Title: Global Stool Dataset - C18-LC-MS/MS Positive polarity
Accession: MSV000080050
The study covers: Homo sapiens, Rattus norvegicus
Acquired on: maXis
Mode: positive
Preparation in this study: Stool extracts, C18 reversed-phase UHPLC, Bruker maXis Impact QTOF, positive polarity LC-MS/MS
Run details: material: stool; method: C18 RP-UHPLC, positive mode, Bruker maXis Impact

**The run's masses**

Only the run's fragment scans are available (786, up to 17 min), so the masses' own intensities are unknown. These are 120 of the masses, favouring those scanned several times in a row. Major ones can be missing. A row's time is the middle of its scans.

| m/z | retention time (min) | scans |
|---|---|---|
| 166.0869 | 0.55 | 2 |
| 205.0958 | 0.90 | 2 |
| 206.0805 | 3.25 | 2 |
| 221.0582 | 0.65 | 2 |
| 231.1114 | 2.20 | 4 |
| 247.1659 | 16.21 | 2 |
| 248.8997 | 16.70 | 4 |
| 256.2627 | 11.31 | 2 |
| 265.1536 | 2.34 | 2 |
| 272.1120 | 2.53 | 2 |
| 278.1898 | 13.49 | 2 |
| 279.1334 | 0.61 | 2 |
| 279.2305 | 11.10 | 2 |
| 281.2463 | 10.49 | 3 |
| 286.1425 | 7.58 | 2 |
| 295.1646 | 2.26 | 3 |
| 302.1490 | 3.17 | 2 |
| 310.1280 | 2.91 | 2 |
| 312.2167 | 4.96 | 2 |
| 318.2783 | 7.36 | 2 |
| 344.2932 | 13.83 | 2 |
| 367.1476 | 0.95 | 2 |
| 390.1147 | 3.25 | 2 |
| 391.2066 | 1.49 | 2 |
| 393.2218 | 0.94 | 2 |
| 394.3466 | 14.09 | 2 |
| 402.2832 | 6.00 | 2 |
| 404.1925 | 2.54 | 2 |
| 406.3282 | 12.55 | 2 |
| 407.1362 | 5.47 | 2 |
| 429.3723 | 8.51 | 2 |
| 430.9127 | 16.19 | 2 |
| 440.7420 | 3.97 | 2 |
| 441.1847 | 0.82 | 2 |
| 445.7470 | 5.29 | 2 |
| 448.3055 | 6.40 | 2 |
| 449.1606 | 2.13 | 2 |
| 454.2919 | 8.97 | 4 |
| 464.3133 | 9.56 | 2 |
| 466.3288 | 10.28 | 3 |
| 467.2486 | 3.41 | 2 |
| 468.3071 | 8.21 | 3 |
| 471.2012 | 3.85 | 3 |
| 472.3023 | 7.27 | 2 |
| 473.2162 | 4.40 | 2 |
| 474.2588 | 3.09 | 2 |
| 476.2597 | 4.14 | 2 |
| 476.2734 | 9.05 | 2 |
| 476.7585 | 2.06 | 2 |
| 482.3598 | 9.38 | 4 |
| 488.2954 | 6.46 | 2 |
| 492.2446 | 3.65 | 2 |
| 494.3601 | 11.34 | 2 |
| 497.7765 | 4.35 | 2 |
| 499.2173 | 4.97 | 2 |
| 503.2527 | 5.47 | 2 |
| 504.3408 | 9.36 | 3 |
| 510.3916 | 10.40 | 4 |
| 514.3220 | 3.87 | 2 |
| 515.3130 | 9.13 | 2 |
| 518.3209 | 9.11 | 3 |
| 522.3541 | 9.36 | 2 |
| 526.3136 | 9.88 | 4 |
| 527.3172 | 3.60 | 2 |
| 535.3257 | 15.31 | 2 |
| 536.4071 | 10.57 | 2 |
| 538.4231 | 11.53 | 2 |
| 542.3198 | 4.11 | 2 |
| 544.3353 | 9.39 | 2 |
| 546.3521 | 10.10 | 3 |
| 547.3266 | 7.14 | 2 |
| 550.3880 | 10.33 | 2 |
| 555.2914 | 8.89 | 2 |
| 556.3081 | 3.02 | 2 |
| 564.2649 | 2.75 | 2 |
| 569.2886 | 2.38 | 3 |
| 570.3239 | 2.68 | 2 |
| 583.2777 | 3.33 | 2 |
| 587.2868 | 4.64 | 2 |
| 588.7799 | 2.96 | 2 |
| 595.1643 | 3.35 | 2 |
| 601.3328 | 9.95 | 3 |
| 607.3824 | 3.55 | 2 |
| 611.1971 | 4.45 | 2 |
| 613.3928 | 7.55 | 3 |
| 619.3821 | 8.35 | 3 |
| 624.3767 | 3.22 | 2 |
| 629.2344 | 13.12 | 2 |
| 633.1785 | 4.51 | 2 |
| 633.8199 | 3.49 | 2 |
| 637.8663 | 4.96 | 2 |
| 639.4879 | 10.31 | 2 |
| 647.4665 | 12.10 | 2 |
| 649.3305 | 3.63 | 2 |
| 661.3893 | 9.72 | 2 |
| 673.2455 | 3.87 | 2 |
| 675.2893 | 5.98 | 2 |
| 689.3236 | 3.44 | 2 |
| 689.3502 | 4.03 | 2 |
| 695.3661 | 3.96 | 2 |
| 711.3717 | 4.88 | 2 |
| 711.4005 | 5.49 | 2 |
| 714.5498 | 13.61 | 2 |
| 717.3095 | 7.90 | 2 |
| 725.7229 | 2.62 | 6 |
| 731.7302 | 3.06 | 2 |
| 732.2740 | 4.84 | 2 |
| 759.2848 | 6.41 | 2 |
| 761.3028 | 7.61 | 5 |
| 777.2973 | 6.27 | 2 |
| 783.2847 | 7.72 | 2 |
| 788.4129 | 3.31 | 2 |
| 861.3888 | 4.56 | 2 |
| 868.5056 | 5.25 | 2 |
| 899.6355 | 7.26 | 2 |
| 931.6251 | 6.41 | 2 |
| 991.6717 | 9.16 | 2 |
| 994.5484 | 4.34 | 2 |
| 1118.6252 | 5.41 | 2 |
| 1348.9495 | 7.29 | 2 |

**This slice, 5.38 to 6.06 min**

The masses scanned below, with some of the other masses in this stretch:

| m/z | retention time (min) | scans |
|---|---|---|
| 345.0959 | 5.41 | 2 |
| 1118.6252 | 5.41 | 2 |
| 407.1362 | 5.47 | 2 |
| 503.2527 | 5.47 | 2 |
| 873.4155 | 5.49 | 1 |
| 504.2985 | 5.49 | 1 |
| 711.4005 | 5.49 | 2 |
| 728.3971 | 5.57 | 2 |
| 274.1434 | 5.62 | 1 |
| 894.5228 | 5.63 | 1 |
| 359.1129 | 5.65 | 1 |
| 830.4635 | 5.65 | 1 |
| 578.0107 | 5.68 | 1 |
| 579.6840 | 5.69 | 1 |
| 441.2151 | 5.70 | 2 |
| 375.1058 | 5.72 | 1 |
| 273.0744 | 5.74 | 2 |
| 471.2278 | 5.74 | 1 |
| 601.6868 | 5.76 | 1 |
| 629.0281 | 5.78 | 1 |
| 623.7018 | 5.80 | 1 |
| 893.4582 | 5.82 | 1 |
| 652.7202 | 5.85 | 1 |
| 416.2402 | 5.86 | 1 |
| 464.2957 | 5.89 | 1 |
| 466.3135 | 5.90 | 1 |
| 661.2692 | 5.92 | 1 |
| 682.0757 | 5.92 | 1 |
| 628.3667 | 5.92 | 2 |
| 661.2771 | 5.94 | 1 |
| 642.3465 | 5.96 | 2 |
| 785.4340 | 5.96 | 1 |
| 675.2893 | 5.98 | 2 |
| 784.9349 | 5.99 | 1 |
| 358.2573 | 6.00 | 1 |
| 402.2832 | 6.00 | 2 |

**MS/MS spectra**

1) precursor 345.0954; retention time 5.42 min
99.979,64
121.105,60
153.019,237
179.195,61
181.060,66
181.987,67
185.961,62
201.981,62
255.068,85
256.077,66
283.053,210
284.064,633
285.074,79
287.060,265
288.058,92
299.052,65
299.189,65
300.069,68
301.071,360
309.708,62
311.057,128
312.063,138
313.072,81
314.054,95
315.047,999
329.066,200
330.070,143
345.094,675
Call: C18H17O7+; most likely C18H16O7 as [M+H]+. No structure assigned. Likely class: Flavonoids.
Possible structures for C18H16O7 [M+H]+ (probability):
- 5,7-dihydroxy-2-(2,3,4-trimethoxyphenyl)chromen-4-one, COc1ccc(-c2cc(=O)c3c(O)cc(O)cc3o2)c(OC)c1OC, p=8%
- Cirsilineol, COc1cc(-c2cc(=O)c3c(O)c(OC)c(OC)cc3o2)ccc1O, p=8%
- none of these, p=84%
Peak formulas, by exact mass:
- 153.019: C7H5O4+
- 285.074: C16H13O5+
- 299.052: C16H11O6+
- 301.071: C16H13O6+
- 312.063: C17H12O6+•
- 315.047: C16H11O7+
- 329.066: C17H13O7+
- 345.094: precursor

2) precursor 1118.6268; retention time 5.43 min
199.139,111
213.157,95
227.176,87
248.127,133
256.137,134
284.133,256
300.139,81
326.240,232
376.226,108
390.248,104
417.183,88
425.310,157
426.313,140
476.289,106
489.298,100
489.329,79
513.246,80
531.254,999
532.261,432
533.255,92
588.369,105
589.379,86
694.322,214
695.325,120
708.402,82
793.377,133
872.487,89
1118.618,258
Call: Best ion formula, uncertain: C56H84N11O13+.
Possible structures for C56H83N11O13 [M+H]+ (probability):
- CC(C)CC(N)C(=O)NC(CC(C)C)C(=O)NC(C(=O)NC(C(=O)NC(Cc1ccc(O)cc1)C(=O)N1CCCC1C(=O)NC(Cc1c[nH]c2ccccc12)C(=O)NC(C(=O)NC(CCC(N)=O)C(=O)O)C(C)O)C(C)C)C(C)C (in silico), p=13%
- none of these, p=87%
Peak formulas, by exact mass:
- 227.176: C12H23N2O2+
- 248.127: C14H18NO3+
- 1118.618: precursor

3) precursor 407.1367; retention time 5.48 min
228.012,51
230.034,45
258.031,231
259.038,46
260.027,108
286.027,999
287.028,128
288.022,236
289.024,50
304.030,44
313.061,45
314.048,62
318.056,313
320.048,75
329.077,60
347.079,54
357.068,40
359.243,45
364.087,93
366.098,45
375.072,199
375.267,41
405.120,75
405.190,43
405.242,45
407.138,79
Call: Likely Amlodipine metabolite M9, CCOC(=O)c1c(COCCN)nc(C)c(C(=O)OC)c1-c1ccccc1Cl (C20H23ClN2O5, [M+H]+). Much of the strong signal is not assigned to this ion.

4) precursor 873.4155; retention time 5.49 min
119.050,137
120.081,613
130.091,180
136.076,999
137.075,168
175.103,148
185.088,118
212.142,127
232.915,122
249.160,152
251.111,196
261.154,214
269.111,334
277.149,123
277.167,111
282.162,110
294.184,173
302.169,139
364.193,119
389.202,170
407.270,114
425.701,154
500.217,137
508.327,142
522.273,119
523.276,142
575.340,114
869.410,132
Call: Low-mass fragments fit 136.076 C8H10NO+, 120.081 C8H10N+. Possible markers: 136.076 (tyrosine immonium), 120.081 (phenylalanine immonium).

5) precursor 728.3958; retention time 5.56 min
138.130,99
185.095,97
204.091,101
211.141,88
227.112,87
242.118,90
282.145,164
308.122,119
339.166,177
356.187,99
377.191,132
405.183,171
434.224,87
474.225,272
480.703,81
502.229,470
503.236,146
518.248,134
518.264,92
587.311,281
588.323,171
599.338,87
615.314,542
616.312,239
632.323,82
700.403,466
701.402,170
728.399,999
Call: Best ion formula, uncertain: C36H54N7O9+.
Possible structures for C36H53N7O9 [M+H]+ (probability):
- CC(C)CC1NC(=O)C(Cc2ccc(O)cc2)NC(=O)CNC(=O)C(CO)NC(=O)C2CCCN2C(=O)C2CCCN2C(=O)C(CC(C)C)NC1=O, p=15%
- Citrusin III, CC(C)CC1NC(=O)C2CCCN2C(=O)C(CO)NC(=O)CNC(=O)C(Cc2ccc(O)cc2)NC(=O)C2CCCN2C(=O)C(CC(C)C)NC1=O, p=9%
- none of these, p=76%
Peak formulas, by exact mass:
- 185.095: C13H13O+
- 211.141: C9H17N5O+•
- 308.122: C14H18N3O5+
- 434.224: C17H32N5O8+
- 474.225: C29H32NO5+
- 502.229: C24H32N5O7+
- 503.236: C26H35N2O8+
- 518.248: C26H36N3O8+
- 588.323: C31H46N3O8+
- 616.312: C34H42N5O6+
- 632.323: C31H46N5O9+
- 700.403: C35H54N7O8+
- 728.399: precursor

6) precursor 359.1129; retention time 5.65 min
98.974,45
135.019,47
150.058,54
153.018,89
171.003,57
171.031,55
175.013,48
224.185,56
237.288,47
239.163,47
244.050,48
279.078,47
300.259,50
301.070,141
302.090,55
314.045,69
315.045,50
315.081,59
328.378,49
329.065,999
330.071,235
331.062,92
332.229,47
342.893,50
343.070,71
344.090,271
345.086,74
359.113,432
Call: Best ion formula, uncertain: C19H19O7+.
Peak formulas, by exact mass:
- 153.018: C7H5O4+
- 301.070: C16H13O6+
- 329.065: C17H13O7+
- 330.071: C17H14O7+•
- 344.090: C18H16O7+•
- 359.113: precursor

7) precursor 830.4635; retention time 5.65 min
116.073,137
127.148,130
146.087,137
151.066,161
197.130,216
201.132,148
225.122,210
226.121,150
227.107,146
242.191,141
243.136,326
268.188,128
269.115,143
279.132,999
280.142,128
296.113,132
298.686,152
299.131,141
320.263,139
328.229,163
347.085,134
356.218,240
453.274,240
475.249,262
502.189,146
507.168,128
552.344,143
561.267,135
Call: Best ion formula, uncertain: C41H64N7O11+.
Peak formulas, by exact mass:
- 127.148: C9H19+
- 225.122: C11H17N2O3+
- 226.121: C15H16NO+
- 227.107: C15H15O2+
- 242.191: C17H24N+
- 243.136: C16H19O2+
- 279.132: C14H19N2O4+
- 320.263: C14H34N5O3+
- 328.229: C10H30N7O5+
- 507.168: C22H27N4O10+

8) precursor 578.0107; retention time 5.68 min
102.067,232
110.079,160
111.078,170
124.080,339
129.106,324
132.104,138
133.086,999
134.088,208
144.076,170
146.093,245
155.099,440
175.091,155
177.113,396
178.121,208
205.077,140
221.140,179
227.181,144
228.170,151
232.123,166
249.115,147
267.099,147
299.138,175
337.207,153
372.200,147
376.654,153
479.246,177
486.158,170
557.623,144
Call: Low-mass fragments fit 144.076 C5H10N3O2+.

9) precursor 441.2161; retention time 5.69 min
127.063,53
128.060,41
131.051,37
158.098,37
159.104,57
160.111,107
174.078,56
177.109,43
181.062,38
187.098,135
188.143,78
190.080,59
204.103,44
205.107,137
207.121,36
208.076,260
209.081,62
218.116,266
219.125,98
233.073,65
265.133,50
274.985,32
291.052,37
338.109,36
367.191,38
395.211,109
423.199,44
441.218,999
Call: C28H29N2O3+; most likely C28H28N2O3 as [M+H]+. No structure assigned.

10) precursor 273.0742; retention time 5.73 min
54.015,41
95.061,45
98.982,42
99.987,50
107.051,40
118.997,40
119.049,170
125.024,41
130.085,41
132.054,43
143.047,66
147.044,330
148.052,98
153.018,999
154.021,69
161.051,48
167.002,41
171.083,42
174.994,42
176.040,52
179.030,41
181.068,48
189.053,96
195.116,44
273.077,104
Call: Composition C15H13O5+; not identified further.
Possible structures for C15H12O5 [M+H]+ (probability):
- Naringenin chalcone, O=C(C=Cc1ccc(O)cc1)c1c(O)cc(O)cc1O, p=7%
- naringenin, O=C1CC(c2ccc(O)cc2)Oc2cc(O)cc(O)c21, p=3%
- none of these, p=90%
Peak formulas, by exact mass:
- 118.997: C3H3O5+
- 119.049: C8H7O+
- 147.044: C9H7O2+
- 153.018: C7H5O4+
- 189.053: C11H9O3+
- 273.077: precursor

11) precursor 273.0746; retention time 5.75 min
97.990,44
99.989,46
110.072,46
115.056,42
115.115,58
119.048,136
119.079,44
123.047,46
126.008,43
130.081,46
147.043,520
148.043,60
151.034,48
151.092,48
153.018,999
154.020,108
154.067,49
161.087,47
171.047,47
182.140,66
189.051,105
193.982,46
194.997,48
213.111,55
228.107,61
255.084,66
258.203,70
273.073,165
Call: Composition C15H13O5+; not identified further.
Peak formulas, by exact mass:
- 119.048: C8H7O+
- 147.043: C9H7O2+
- 153.018: C7H5O4+
- 273.073: precursor

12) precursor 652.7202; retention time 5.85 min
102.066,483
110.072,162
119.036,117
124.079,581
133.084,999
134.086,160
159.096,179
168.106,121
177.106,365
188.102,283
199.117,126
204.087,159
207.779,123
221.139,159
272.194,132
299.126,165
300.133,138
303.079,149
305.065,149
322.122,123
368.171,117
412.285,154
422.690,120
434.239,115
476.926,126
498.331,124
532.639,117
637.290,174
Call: Low-mass fragments fit 102.066 C3H8N3O+.

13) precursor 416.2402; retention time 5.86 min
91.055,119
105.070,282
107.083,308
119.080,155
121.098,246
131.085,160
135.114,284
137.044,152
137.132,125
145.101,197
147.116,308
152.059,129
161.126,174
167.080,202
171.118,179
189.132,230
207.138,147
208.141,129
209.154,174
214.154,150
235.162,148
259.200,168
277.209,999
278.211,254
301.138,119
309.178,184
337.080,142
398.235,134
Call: Best ion formula, uncertain: C22H35NNaO5+.

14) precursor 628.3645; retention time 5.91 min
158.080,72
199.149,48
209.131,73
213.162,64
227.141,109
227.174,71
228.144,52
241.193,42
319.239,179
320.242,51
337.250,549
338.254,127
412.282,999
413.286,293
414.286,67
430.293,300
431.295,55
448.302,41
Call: C32H54NO11+; most likely C32H53NO11 as [M+H]+. No structure assigned. Likely class: Steroids and steroid derivatives.
Possible structures for C32H53NO11 [M+H]+ (probability):
- CC(CCC(=O)NCC(=O)O)C1CCC2C3C(O)CC4CC(OC5OC(CO)C(O)C(O)C5O)CCC4(C)C3CC(O)C12C (in silico), p=18%
- none of these, p=82%
Peak formulas, by exact mass:
- 158.080: C7H12NO3+
- 209.131: C16H17+
- 213.162: C16H21+
- 241.193: C18H25+
- 337.250: C24H33O+
- 412.282: C23H40O6+•
- 430.293: C26H40NO4+

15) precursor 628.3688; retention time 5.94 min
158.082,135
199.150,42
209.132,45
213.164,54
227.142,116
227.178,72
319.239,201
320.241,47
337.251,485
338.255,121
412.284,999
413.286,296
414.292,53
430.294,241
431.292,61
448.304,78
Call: C32H54NO11+; most likely C32H53NO11 as [M+H]+. No structure assigned.

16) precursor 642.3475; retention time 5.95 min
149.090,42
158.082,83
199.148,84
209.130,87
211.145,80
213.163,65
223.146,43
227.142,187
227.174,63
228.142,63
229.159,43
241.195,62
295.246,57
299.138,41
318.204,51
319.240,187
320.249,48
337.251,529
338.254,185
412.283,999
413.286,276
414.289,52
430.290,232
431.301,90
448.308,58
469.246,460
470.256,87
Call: [M+H]+ of C32H51NO12; a weak lead is CC(CCC(=O)NCC(=O)O)C1CCC2C3C(O)CC4CC(OC5OC(C(=O)O)C(O)C(O)C5O)CCC4(C)C3CC(O)C12C or something close to it. Likely class: Steroids and steroid derivatives.
Possible structures for C32H51NO12 [M+H]+ (probability):
- CC(CCC(=O)NCC(=O)O)C1CCC2C3C(O)CC4CC(OC5OC(C(=O)O)C(O)C(O)C5O)CCC4(C)C3CC(O)C12C, p=41%
- CC(CCC(=O)NCC(=O)O)C1CCC2C3C(O)CC4CC(O)CCC4(C)C3CC(OC3OC(C(=O)O)C(O)C(O)C3O)C12C (in silico), p=4%
- CC(CCC(=O)NCC(=O)O)C1CCC2C3CCC4CC(OC5OC(C(=O)O)C(O)C(O)C5O)CC(O)C4(C)C3CC(O)C12C, p=4%
- none of these, p=51%
Peak formulas, by exact mass:
- 199.148: C15H19+
- 213.163: C16H21+
- 223.146: C17H19+
- 227.142: C16H19O+
- 229.159: C16H21O+
- 241.195: C18H25+
- 318.204: C19H28NO3+
- 319.240: C24H31+
- 337.251: C24H33O+
- 412.283: C26H38NO3+
- 431.301: C23H43O7+
- 470.256: C20H40NO11+

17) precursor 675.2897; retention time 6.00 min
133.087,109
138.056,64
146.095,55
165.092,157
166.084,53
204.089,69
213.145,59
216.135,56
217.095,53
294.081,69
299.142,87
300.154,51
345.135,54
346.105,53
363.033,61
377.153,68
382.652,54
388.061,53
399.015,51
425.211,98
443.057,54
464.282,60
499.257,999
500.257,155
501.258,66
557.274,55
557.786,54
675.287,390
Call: Precursor loses C6H8O6 to 499.257. Low-mass fragments fit 146.095 C10H12N+.

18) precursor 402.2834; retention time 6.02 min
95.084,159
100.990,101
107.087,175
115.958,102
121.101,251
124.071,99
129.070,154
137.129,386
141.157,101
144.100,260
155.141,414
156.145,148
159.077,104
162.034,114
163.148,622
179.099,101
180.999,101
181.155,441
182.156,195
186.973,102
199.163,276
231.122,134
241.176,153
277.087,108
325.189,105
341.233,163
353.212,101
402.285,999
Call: Composition C21H40NO6+; not identified further. This scan alone may not settle the call. Much of the strong signal is not assigned to this ion.

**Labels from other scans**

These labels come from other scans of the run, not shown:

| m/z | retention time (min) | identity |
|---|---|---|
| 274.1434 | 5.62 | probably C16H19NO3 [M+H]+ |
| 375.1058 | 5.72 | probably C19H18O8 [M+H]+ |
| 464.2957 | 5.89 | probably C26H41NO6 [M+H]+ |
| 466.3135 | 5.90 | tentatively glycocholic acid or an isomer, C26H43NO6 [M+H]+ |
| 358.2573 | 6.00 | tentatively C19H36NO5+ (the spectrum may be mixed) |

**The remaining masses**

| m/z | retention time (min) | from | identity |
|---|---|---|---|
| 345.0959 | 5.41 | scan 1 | probably C18H16O7 [M+H]+ |
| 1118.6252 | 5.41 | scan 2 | tentatively C56H84N11O13+ |
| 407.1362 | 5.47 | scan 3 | likely Amlodipine metabolite M9, C20H23ClN2O5 [M+H]+ (the spectrum may be mixed) |
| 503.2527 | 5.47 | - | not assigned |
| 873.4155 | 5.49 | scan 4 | not assigned |
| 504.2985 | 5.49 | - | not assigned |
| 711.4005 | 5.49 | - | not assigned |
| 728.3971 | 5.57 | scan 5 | tentatively C36H54N7O9+ |
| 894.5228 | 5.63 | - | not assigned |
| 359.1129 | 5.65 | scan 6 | tentatively C19H19O7+ |
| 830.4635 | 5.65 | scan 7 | tentatively C41H64N7O11+ |
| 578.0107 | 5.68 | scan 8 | not assigned |
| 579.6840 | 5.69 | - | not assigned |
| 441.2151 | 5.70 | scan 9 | probably C28H28N2O3 [M+H]+ |
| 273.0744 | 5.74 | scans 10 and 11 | C15H13O5+ |
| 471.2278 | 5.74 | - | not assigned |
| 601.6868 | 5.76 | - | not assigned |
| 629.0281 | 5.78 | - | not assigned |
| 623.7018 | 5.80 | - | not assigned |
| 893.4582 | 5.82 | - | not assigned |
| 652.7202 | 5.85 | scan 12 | not assigned |
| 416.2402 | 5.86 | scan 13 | tentatively C22H35NNaO5+ |
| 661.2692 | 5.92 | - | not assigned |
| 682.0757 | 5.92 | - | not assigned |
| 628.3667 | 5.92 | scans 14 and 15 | probably C32H53NO11 [M+H]+ |
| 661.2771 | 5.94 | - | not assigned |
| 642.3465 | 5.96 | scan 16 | tentatively CC(CCC(=O)NCC(=O)O)C1CCC2C3C(O)CC4CC(OC5OC(C(=O)O)C(O)C(O)C5O)CCC4(C)C3CC(O)C12C or an isomer, C32H51NO12 [M+H]+ |
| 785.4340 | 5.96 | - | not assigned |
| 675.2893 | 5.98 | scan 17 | not assigned |
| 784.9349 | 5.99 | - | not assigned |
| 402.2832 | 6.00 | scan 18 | probably C21H40NO6+ (the spectrum may be mixed) |